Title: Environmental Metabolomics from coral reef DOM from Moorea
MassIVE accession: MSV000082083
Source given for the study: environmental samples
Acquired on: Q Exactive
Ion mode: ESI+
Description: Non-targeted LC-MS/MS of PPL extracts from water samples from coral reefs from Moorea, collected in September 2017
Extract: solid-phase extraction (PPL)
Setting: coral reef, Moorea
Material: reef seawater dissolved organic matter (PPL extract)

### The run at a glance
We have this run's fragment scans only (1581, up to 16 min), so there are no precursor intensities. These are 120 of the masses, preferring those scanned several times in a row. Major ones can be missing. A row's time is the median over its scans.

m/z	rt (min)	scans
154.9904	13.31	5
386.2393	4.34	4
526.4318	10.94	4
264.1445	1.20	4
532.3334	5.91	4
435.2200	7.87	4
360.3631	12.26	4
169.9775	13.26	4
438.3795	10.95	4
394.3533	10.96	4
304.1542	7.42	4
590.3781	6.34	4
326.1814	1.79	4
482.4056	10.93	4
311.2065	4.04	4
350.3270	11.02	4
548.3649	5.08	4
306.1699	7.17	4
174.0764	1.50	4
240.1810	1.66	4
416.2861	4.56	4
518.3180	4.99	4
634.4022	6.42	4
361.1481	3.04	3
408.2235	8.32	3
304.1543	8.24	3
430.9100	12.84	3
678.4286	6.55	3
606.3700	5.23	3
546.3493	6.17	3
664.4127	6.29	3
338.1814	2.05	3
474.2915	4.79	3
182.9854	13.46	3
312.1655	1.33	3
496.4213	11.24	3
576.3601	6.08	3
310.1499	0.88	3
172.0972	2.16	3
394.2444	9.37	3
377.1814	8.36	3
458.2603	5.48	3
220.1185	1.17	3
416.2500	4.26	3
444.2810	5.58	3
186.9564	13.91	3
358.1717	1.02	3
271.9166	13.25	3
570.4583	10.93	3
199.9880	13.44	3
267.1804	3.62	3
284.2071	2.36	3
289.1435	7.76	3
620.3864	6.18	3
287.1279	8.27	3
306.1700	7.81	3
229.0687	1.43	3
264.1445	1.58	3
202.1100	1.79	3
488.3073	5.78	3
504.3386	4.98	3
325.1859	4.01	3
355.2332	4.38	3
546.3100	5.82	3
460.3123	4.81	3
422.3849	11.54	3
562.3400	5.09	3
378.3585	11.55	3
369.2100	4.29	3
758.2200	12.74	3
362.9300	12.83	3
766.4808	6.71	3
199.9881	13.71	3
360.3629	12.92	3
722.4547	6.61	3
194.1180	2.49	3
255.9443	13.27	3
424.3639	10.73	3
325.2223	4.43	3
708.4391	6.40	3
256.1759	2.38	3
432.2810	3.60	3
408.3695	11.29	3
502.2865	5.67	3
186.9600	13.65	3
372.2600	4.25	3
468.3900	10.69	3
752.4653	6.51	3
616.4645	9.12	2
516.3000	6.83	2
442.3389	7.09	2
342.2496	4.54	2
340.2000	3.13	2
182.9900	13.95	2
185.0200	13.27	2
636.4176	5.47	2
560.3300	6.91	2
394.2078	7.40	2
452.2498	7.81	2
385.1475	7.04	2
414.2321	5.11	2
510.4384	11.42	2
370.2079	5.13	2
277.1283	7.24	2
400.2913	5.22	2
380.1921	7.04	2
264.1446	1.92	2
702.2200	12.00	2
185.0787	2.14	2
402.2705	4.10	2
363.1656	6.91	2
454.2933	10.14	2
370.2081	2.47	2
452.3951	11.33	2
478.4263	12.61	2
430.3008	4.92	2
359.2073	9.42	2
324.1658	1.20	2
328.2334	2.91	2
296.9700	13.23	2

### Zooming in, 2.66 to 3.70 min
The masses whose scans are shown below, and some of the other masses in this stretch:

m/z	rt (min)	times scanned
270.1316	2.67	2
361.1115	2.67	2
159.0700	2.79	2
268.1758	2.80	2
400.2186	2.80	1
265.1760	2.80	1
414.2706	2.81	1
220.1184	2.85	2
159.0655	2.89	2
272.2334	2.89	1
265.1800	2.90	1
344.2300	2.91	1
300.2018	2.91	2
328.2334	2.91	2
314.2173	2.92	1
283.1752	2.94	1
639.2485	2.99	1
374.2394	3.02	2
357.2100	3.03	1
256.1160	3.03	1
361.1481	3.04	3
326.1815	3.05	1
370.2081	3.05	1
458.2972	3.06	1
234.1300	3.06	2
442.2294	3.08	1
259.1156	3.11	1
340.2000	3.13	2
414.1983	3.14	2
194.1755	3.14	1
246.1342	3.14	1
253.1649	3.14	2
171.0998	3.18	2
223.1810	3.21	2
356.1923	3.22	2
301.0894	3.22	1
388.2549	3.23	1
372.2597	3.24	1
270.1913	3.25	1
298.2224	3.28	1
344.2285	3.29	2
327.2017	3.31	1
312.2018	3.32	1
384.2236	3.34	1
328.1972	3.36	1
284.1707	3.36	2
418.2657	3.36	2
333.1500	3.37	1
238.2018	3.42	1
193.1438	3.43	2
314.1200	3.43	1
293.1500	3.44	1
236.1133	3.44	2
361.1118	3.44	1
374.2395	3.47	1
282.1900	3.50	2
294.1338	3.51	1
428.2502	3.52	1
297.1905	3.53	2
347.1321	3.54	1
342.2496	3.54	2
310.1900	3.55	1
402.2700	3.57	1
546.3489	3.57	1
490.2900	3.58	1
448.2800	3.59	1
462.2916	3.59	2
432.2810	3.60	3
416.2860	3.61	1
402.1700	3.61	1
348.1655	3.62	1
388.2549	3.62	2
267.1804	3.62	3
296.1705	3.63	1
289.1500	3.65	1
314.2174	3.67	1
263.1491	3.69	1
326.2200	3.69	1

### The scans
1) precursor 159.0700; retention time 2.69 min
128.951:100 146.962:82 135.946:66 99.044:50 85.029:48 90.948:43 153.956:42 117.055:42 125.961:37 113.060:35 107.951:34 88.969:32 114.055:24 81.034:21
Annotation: Reads as inorganic or metal-containing ion. A better scan would help confirm this.

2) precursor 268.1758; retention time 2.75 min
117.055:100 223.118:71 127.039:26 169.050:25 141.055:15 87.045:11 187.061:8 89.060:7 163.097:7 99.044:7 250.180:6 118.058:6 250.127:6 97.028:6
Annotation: Ion C11H26NO6+, likely [M+NH4]+ of C11H22O6; structure open.
Peak assignments: 223.118: C9H19O6+ (C2H7N lost); 163.097: C7H15O4+; 141.055: C7H9O3+; 127.039: C6H7O3+; 117.055: C5H9O3+; 99.044: C5H7O2+; 97.028: C5H5O2+; 89.060: C4H9O2+; 87.045: C4H7O2+

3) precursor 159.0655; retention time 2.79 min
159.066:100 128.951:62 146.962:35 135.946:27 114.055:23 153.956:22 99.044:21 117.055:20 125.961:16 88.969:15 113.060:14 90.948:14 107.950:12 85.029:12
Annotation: The ion is C7H11O4+. May be an in-source fragment. Much of the strong signal is not assigned to this ion.

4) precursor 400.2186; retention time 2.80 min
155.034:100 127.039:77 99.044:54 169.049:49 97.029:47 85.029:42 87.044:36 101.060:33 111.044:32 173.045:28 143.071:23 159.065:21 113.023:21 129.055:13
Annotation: Tentative composition C16H34NO10+.
Peak assignments: 173.045: C7H9O5+; 169.049: C8H9O4+; 159.065: C7H11O4+; 155.034: C7H7O4+; 143.071: C7H11O3+; 129.055: C6H9O3+; 127.039: C6H7O3+; 113.023: C5H5O3+; 111.044: C6H7O2+; 101.060: C5H9O2+; 99.044: C5H7O2+; 97.029: C5H5O2+; 87.044: C4H7O2+; 85.029: C4H5O2+

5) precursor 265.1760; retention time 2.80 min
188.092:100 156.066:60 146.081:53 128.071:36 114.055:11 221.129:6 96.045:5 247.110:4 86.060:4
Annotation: Tentative composition C11H25N2O5+. This ion alone may not settle the call.
Peak assignments: 188.092: C8H14NO4+; 146.081: C6H12NO3+; 128.071: C6H10NO2+; 114.055: C5H8NO2+; 96.045: C5H6NO+

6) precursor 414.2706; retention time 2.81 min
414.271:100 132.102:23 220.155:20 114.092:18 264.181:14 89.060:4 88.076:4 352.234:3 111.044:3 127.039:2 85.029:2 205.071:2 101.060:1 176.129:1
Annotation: Ion C18H40NO9+, likely [M+H]+ of C18H39NO9; structure open.
Peak assignments: 414.271: precursor; 352.234: C16H34NO7+ (C2H6O2 lost); 264.181: C12H26NO5+; 220.155: C10H22NO4+; 205.071: C8H13O6+; 176.129: C8H18NO3+; 132.102: C6H14NO2+; 127.039: C6H7O3+; 114.092: C6H12NO+; 111.044: C6H7O2+; 101.060: C5H9O2+; 89.060: C4H9O2+; 88.076: C4H10NO+; 85.029: C4H5O2+

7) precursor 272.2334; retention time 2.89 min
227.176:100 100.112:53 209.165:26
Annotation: Ranked ion formulas (unconfirmed): C14H30N3O2+, score 0.82. The first would be C14H29N3O2 as [M+H]+. If C14H30N3O2+: peaks explained: 227.176 C12H23N2O2+, 209.165 C12H21N2O+, 100.112 C6H14N+. Precursor loses C2H7N to 227.176.

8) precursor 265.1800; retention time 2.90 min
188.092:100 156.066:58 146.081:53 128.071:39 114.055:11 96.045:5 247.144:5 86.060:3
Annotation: Tentative composition C16H25O3+. The call may need more than this one scan. Much of the strong signal is not assigned to this ion.

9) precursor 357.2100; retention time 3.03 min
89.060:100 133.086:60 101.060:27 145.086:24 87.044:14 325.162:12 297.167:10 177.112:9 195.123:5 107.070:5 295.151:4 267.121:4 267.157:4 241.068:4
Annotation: Ranked ion formulas (unconfirmed): C19H33O4S+, score 0.39. Low-mass fragments fit 145.086 C7H13O3+, 101.060 C5H9O2+, 89.060 C4H9O2+, 87.044 C4H7O2+.

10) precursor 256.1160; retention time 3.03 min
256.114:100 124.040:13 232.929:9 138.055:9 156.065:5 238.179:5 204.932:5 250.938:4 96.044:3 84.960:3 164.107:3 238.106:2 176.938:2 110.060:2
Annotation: Precursor loses H2O to 238.106.

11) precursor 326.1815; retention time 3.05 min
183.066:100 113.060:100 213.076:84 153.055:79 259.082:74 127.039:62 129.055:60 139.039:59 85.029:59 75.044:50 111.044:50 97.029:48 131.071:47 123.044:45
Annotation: Ion C13H28NO8+, likely [M+NH4]+ of C13H24O8; structure open. A better scan would help confirm this.
Peak assignments: 213.076: C10H13O5+; 153.055: C8H9O3+; 139.039: C7H7O3+; 131.071: C6H11O3+; 129.055: C6H9O3+; 127.039: C6H7O3+; 123.044: C7H7O2+; 113.060: C6H9O2+; 111.044: C6H7O2+; 97.029: C5H5O2+; 85.029: C4H5O2+; 75.044: C3H7O2+

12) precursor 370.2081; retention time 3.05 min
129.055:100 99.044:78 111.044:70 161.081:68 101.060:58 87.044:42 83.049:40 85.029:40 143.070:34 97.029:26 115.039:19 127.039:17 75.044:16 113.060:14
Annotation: Ranked ion formulas (unconfirmed): C15H32NO9+, score 0.70. The first would be C15H28O9 as [M+NH4]+. If C15H32NO9+: assigned ions: 161.081 C7H13O4+, 143.070 C7H11O3+, 129.055 C6H9O3+, 127.039 C6H7O3+, 115.039 C5H7O3+, 113.060 C6H9O2+, 111.044 C6H7O2+, 101.060 C5H9O2+, 99.044 C5H7O2+, 97.029 C5H5O2+, 87.044 C4H7O2+, 85.029 C4H5O2+, 83.049 C5H7O+, 75.044 C3H7O2+.

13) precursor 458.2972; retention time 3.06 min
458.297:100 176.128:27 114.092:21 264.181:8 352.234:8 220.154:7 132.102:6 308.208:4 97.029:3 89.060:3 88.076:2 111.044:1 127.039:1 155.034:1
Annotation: Tentative composition C20H44NO10+.
Peak assignments: 458.297: precursor; 352.234: C16H34NO7+; 308.208: C14H30NO6+; 264.181: C12H26NO5+; 220.154: C10H22NO4+; 176.128: C8H18NO3+; 155.034: C7H7O4+; 132.102: C6H14NO2+; 127.039: C6H7O3+; 114.092: C6H12NO+; 111.044: C6H7O2+; 97.029: C5H5O2+; 89.060: C4H9O2+; 88.076: C4H10NO+

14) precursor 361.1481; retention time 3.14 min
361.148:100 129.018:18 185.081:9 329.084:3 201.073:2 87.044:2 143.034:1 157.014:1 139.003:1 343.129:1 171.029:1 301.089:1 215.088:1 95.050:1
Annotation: Ion C14H26NaO9+, likely [M+Na]+ of C14H26O9; structure open. This ion alone may not settle the call.
Peak assignments: 361.148: precursor; 201.073: C7H14NaO5+; 185.081: C9H13O4+; 171.029: C7H7O5+; 157.014: C6H5O5+; 143.034: C6H7O4+; 129.018: C5H5O4+; 95.050: C6H7O+; 87.044: C4H7O2+

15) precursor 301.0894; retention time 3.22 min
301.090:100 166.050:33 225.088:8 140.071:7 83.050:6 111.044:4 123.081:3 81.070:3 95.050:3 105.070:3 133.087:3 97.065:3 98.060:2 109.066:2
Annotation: Tentative composition C11H18NaO8+. This ion alone may not settle the call.

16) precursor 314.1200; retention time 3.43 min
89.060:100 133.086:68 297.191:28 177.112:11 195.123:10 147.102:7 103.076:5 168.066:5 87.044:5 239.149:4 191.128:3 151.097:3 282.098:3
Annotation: Low-mass fragments fit 147.102 C7H15O3+, 103.076 C5H11O2+, 89.060 C4H9O2+.

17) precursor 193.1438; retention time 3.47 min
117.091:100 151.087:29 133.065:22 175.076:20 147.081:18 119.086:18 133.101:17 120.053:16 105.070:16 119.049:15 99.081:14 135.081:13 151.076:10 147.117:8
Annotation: Ion C9H21O4+, likely [M+H]+ of C9H20O4; structure open.

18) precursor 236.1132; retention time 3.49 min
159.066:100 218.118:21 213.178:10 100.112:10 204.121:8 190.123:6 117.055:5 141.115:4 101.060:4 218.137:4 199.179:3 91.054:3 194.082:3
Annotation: [M+NH4]+ of C9H14O6, probably triacetin, CC(=O)OCC(COC(C)=O)OC(C)=O.
Chance of each structure for C9H14O6 [M+NH4]+: triacetin, CC(=O)OCC(COC(C)=O)OC(C)=O, p=78%; 1,1-diacetyloxypropan-2-yl acetate, CC(=O)OC(C)C(OC(C)=O)OC(C)=O, p=4%; none of these, p=18%
Peak assignments: 159.066: C7H11O4+ (C2H7NO2 lost); 117.055: C5H9O3+; 101.060: C5H9O2+

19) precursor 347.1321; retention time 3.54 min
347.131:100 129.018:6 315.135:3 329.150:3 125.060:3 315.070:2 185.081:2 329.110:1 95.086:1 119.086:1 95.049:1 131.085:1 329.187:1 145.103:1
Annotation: Ion C13H24NaO9+, likely [M+Na]+ of C13H24O9; structure open. A better scan would help confirm this.
Peak assignments: 347.131: precursor; 185.081: C9H13O4+; 131.085: C10H11+; 129.018: C5H5O4+; 125.060: C7H9O2+; 119.086: C9H11+; 95.086: C7H11+; 95.049: C6H7O+

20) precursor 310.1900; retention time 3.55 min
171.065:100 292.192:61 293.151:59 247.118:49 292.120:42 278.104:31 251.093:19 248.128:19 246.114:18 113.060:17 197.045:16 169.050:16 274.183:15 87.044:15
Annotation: Low-mass fragments fit 87.044 C4H7O2+.

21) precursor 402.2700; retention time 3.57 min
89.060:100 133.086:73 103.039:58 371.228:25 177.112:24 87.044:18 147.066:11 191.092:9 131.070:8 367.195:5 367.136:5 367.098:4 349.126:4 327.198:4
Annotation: [M+NH4]+ of C17H36O9; best candidate, uncertain: COCCOCCOCCOCCOCCOCCOCCOCCO.
Chance of each structure for C17H36O9 [M+NH4]+: COCCOCCOCCOCCOCCOCCOCCOCCO, p=56%; none of these, p=44%
Peak assignments: 371.228: C16H35O9+ (CH5N lost); 191.092: C8H15O5+; 177.112: C8H17O4+; 147.066: C6H11O4+; 131.070: C6H11O3+; 103.039: C4H7O3+; 89.060: C4H9O2+; 87.044: C4H7O2+

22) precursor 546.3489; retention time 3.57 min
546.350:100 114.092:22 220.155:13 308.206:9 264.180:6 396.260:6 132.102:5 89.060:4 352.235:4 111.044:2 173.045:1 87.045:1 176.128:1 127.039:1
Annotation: Ion C24H52NO12+, likely [M+H]+ of C24H51NO12; structure open.
Chance of each structure for C24H51NO12 [M+H]+: OCCOCCOCCOCCOCCOCCNCCOCCOCCOCCOCCOCCO, p=16%; OCCOCCOCCOCCNCCOCCOCCOCCOCCOCCOCCOCCO, p=8%; OCCOCCOCCOCCOCCNCCOCCOCCOCCOCCOCCOCCO, p=4%; none of these, p=72%
Peak assignments: 546.350: precursor; 396.260: C18H38NO8+; 352.235: C16H34NO7+; 308.206: C14H30NO6+; 220.155: C10H22NO4+; 176.128: C8H18NO3+; 173.045: C7H9O5+; 132.102: C6H14NO2+; 127.039: C6H7O3+; 114.092: C6H12NO+; 111.044: C6H7O2+; 89.060: C4H9O2+; 87.045: C4H7O2+

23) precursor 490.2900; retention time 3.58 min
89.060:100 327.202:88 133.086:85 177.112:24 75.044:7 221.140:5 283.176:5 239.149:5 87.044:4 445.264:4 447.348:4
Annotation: Ranked ion formulas (unconfirmed): C22H46NNaO7P+, score 0.24. Low-mass fragments fit 89.060 C4H9O2+, 75.044 C3H7O2+.

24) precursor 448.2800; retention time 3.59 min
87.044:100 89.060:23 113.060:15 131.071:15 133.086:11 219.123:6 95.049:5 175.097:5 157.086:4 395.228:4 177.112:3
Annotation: Ranked ion formulas (unconfirmed): C20H44NNaO6P+, score 0.18. Low-mass fragments fit 131.071 C6H11O3+, 113.060 C6H9O2+, 89.060 C4H9O2+, 87.044 C4H7O2+.

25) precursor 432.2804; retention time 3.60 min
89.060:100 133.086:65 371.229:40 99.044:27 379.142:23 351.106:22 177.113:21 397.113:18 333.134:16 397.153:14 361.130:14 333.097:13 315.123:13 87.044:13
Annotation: Tentative composition C18H42NO10+.
Peak assignments: 371.229: C16H35O9+ (C2H7NO lost); 177.113: C8H17O4+; 99.044: C5H7O2+; 89.060: C4H9O2+; 87.044: C4H7O2+

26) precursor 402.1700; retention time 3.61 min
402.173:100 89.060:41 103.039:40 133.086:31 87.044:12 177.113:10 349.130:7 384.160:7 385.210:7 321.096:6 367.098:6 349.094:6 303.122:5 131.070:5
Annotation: Ranked ion formulas (unconfirmed): C17H28N3O6S+, score 0.26. Precursor loses H2O to 384.160. Low-mass fragments fit 103.039 C4H7O3+, 89.060 C4H9O2+, 87.044 C4H7O2+.

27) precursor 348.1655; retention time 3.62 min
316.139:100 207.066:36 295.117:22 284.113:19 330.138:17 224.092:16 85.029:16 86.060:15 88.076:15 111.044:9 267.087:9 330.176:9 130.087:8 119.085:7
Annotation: Tentative composition C15H26NO8+.
Peak assignments: 316.139: C14H22NO7+ (CH4O lost); 295.117: C15H19O6+ (2 H2O + NH3 lost); 284.113: C13H18NO6+; 267.087: C13H15O6+; 130.087: C6H12NO2+; 119.085: C9H11+; 111.044: C6H7O2+; 88.076: C4H10NO+; 86.060: C4H8NO+; 85.029: C4H5O2+

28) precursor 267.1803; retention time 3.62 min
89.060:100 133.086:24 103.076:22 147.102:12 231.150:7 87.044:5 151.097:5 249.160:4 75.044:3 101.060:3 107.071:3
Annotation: The ion is C12H27O6+.
Peak assignments: 151.097: C6H15O4+; 147.102: C7H15O3+; 103.076: C5H11O2+; 89.060: C4H9O2+; 87.044: C4H7O2+

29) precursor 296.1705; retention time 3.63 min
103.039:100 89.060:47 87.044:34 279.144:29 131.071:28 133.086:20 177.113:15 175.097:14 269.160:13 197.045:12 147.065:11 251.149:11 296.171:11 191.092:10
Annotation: [M+NH4]+ of C12H22O7; best candidate, uncertain: 1,4,7,10,13,16-hexaoxacyclooctadecan-2-one, O=C1COCCOCCOCCOCCOCCO1.
Chance of each structure for C12H22O7 [M+NH4]+: 1,4,7,10,13,16-hexaoxacyclooctadecan-2-one, O=C1COCCOCCOCCOCCOCCO1, p=66%; none of these, p=34%
Peak assignments: 296.171: precursor; 279.144: C12H23O7+ (NH3 lost); 269.160: C11H25O7+ (HCN lost); 251.149: C11H23O6+ (CH3NO lost); 191.092: C8H15O5+; 177.113: C8H17O4+; 175.097: C8H15O4+; 147.065: C6H11O4+; 131.071: C6H11O3+; 103.039: C4H7O3+; 89.060: C4H9O2+; 87.044: C4H7O2+

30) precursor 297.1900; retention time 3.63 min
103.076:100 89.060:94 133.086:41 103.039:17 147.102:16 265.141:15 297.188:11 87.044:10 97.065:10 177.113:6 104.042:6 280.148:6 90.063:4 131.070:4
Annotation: [M+H]+ of C13H28O7; best candidate, uncertain: hexaethylene glycol monomethyl ether, COCCOCCOCCOCCOCCOCCO.
Chance of each structure for C13H28O7 [M+H]+: hexaethylene glycol monomethyl ether, COCCOCCOCCOCCOCCOCCO, p=52%; none of these, p=48%
Peak assignments: 297.188: precursor; 177.113: C8H17O4+; 147.102: C7H15O3+; 103.076: C5H11O2+; 103.039: C4H7O3+; 97.065: C6H9O+; 89.060: C4H9O2+; 87.044: C4H7O2+

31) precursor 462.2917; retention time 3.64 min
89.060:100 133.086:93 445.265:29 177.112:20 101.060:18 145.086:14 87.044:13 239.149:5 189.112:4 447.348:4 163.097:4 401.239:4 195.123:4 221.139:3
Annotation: Ion C19H44NO11+, likely [M+NH4]+ of C19H40O11; structure open.
Chance of each structure for C19H40O11 [M+NH4]+: OCCOCCOCCOCCOCCOCCOCCOCCOCC(O)CO (in silico), p=8%; OCCOCCOCCOCCOCCOCCOCCOCCOCCOCO, p=3%; none of these, p=89%
Peak assignments: 445.265: C19H41O11+ (NH3 lost); 401.239: C17H37O10+ (C2H7NO lost); 239.149: C10H23O6+; 189.112: C9H17O4+; 177.112: C8H17O4+; 163.097: C7H15O4+; 145.086: C7H13O3+; 101.060: C5H9O2+; 89.060: C4H9O2+; 87.044: C4H7O2+

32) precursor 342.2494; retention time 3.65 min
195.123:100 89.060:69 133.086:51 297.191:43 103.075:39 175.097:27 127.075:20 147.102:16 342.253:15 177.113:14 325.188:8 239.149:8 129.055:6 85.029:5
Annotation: Ion C15H36NO7+, likely [M+NH4]+ of C15H32O7; structure open. A better scan would help confirm this.
Peak assignments: 342.253: precursor; 297.191: C13H29O7+ (C2H7N lost); 239.149: C10H23O6+; 195.123: C8H19O5+; 177.113: C8H17O4+; 175.097: C8H15O4+; 147.102: C7H15O3+; 129.055: C6H9O3+; 127.075: C7H11O2+; 103.075: C5H11O2+; 89.060: C4H9O2+; 85.029: C4H5O2+

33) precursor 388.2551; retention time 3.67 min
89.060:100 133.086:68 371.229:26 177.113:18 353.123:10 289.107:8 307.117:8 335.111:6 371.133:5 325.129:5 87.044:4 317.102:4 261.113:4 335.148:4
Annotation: [M+NH4]+ of C16H34O9; best candidate, uncertain: Octaethylene glycol, OCCOCCOCCOCCOCCOCCOCCOCCO. Class: Organooxygen compounds.
Chance of each structure for C16H34O9 [M+NH4]+: Octaethylene glycol, OCCOCCOCCOCCOCCOCCOCCOCCO, p=61%; none of these, p=39%
Peak assignments: 371.229: C16H35O9+ (NH3 lost); 177.113: C8H17O4+; 89.060: C4H9O2+; 87.044: C4H7O2+

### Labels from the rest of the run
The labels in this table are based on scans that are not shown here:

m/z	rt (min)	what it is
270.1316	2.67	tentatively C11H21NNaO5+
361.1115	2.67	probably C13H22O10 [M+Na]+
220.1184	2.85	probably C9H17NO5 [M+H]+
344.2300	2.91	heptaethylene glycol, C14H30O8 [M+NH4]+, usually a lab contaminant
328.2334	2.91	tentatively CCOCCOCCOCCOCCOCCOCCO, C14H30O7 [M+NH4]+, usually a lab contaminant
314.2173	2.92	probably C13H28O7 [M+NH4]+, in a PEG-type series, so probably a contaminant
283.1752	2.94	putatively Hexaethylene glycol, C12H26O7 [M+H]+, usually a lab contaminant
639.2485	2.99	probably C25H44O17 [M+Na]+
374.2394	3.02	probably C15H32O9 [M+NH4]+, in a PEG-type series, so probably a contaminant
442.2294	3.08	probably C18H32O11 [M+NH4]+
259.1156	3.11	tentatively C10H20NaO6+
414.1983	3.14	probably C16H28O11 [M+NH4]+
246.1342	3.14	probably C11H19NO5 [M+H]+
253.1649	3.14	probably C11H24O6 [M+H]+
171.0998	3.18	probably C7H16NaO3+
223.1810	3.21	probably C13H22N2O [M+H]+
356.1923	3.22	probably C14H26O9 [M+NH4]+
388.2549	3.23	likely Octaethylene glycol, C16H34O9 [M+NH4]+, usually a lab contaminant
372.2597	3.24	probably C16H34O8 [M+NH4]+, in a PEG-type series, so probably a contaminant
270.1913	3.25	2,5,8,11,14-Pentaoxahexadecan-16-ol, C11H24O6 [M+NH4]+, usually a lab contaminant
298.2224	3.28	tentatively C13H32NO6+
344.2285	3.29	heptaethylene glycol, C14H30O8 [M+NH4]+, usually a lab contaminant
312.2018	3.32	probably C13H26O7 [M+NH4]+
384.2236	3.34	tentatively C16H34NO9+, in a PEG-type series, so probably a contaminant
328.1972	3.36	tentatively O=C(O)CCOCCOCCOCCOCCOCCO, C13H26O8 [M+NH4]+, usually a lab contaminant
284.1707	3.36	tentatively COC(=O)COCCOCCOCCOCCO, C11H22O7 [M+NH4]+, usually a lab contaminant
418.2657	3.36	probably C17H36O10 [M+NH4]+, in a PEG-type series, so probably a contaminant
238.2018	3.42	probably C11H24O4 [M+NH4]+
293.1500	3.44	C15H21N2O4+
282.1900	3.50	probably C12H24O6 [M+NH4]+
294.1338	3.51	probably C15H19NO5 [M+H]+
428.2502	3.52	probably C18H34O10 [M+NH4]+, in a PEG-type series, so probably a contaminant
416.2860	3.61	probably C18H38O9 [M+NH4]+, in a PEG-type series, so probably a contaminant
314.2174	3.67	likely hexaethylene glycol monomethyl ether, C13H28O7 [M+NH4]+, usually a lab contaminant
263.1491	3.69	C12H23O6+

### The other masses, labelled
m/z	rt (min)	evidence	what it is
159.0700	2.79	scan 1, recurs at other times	probably an inorganic or metal-containing ion (perhaps background, or a peak's tail)
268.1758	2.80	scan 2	probably C11H22O6 [M+NH4]+
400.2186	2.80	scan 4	tentatively C16H34NO10+
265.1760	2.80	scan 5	tentatively C11H25N2O5+
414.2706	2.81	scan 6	probably C18H39NO9 [M+H]+
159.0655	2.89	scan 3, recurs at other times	probably C7H11O4+ (the spectrum may be mixed) (perhaps background, or a peak's tail)
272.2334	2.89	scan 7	unlabelled
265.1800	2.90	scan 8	tentatively C16H25O3+ (the spectrum may be mixed)
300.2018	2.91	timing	probably [M+NH4]+ of the molecule that gives 283.1752 (putatively Hexaethylene glycol), usually a lab contaminant
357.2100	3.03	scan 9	unlabelled
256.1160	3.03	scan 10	unlabelled
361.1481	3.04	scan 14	probably C14H26O9 [M+Na]+
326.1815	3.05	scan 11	probably C13H24O8 [M+NH4]+
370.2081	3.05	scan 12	unlabelled
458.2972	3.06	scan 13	tentatively C20H44NO10+
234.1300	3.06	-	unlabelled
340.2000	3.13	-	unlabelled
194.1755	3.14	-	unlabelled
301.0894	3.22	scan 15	tentatively C11H18NaO8+
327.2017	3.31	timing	probably [M+H]+ of the molecule that gives 344.2285 (heptaethylene glycol), usually a lab contaminant
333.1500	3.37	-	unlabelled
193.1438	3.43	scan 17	probably C9H20O4 [M+H]+
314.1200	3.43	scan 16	unlabelled
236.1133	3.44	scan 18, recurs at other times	likely triacetin, C9H14O6 [M+NH4]+ (perhaps background, or a peak's tail)
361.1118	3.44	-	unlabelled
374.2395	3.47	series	probably a PEG-type polymer or detergent, in a series 44.026 Da apart in neutral mass
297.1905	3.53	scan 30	tentatively hexaethylene glycol monomethyl ether, C13H28O7 [M+H]+, usually a lab contaminant
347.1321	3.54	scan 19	probably C13H24O9 [M+Na]+
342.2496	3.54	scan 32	probably C15H32O7 [M+NH4]+
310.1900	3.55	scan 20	unlabelled
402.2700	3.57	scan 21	tentatively COCCOCCOCCOCCOCCOCCOCCOCCO, C17H36O9 [M+NH4]+, usually a lab contaminant
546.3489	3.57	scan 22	probably C24H51NO12 [M+H]+
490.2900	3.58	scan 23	unlabelled
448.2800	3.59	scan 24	unlabelled
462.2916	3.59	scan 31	probably C19H40O11 [M+NH4]+, in a PEG-type series, so probably a contaminant
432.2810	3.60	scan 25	tentatively C18H42NO10+
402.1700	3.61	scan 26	unlabelled
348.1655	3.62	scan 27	tentatively C15H26NO8+
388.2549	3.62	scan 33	tentatively Octaethylene glycol, C16H34O9 [M+NH4]+, usually a lab contaminant
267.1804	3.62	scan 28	C12H27O6+, in a PEG-type series, so probably a contaminant
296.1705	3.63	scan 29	tentatively 1,4,7,10,13,16-hexaoxacyclooctadecan-2-one, C12H22O7 [M+NH4]+, usually a lab contaminant
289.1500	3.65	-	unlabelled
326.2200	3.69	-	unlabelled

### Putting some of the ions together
- At 2.94 min, 2 masses probably come from one molecule, putatively Hexaethylene glycol (C12H26O7), usually a lab contaminant: 283.1752 [M+H]+ and 300.2018 [M+NH4]+.
- At 3.29 min, 2 masses probably come from one molecule, heptaethylene glycol (C14H30O8), usually a lab contaminant: 344.2285 [M+NH4]+ and 327.2017 [M+H]+.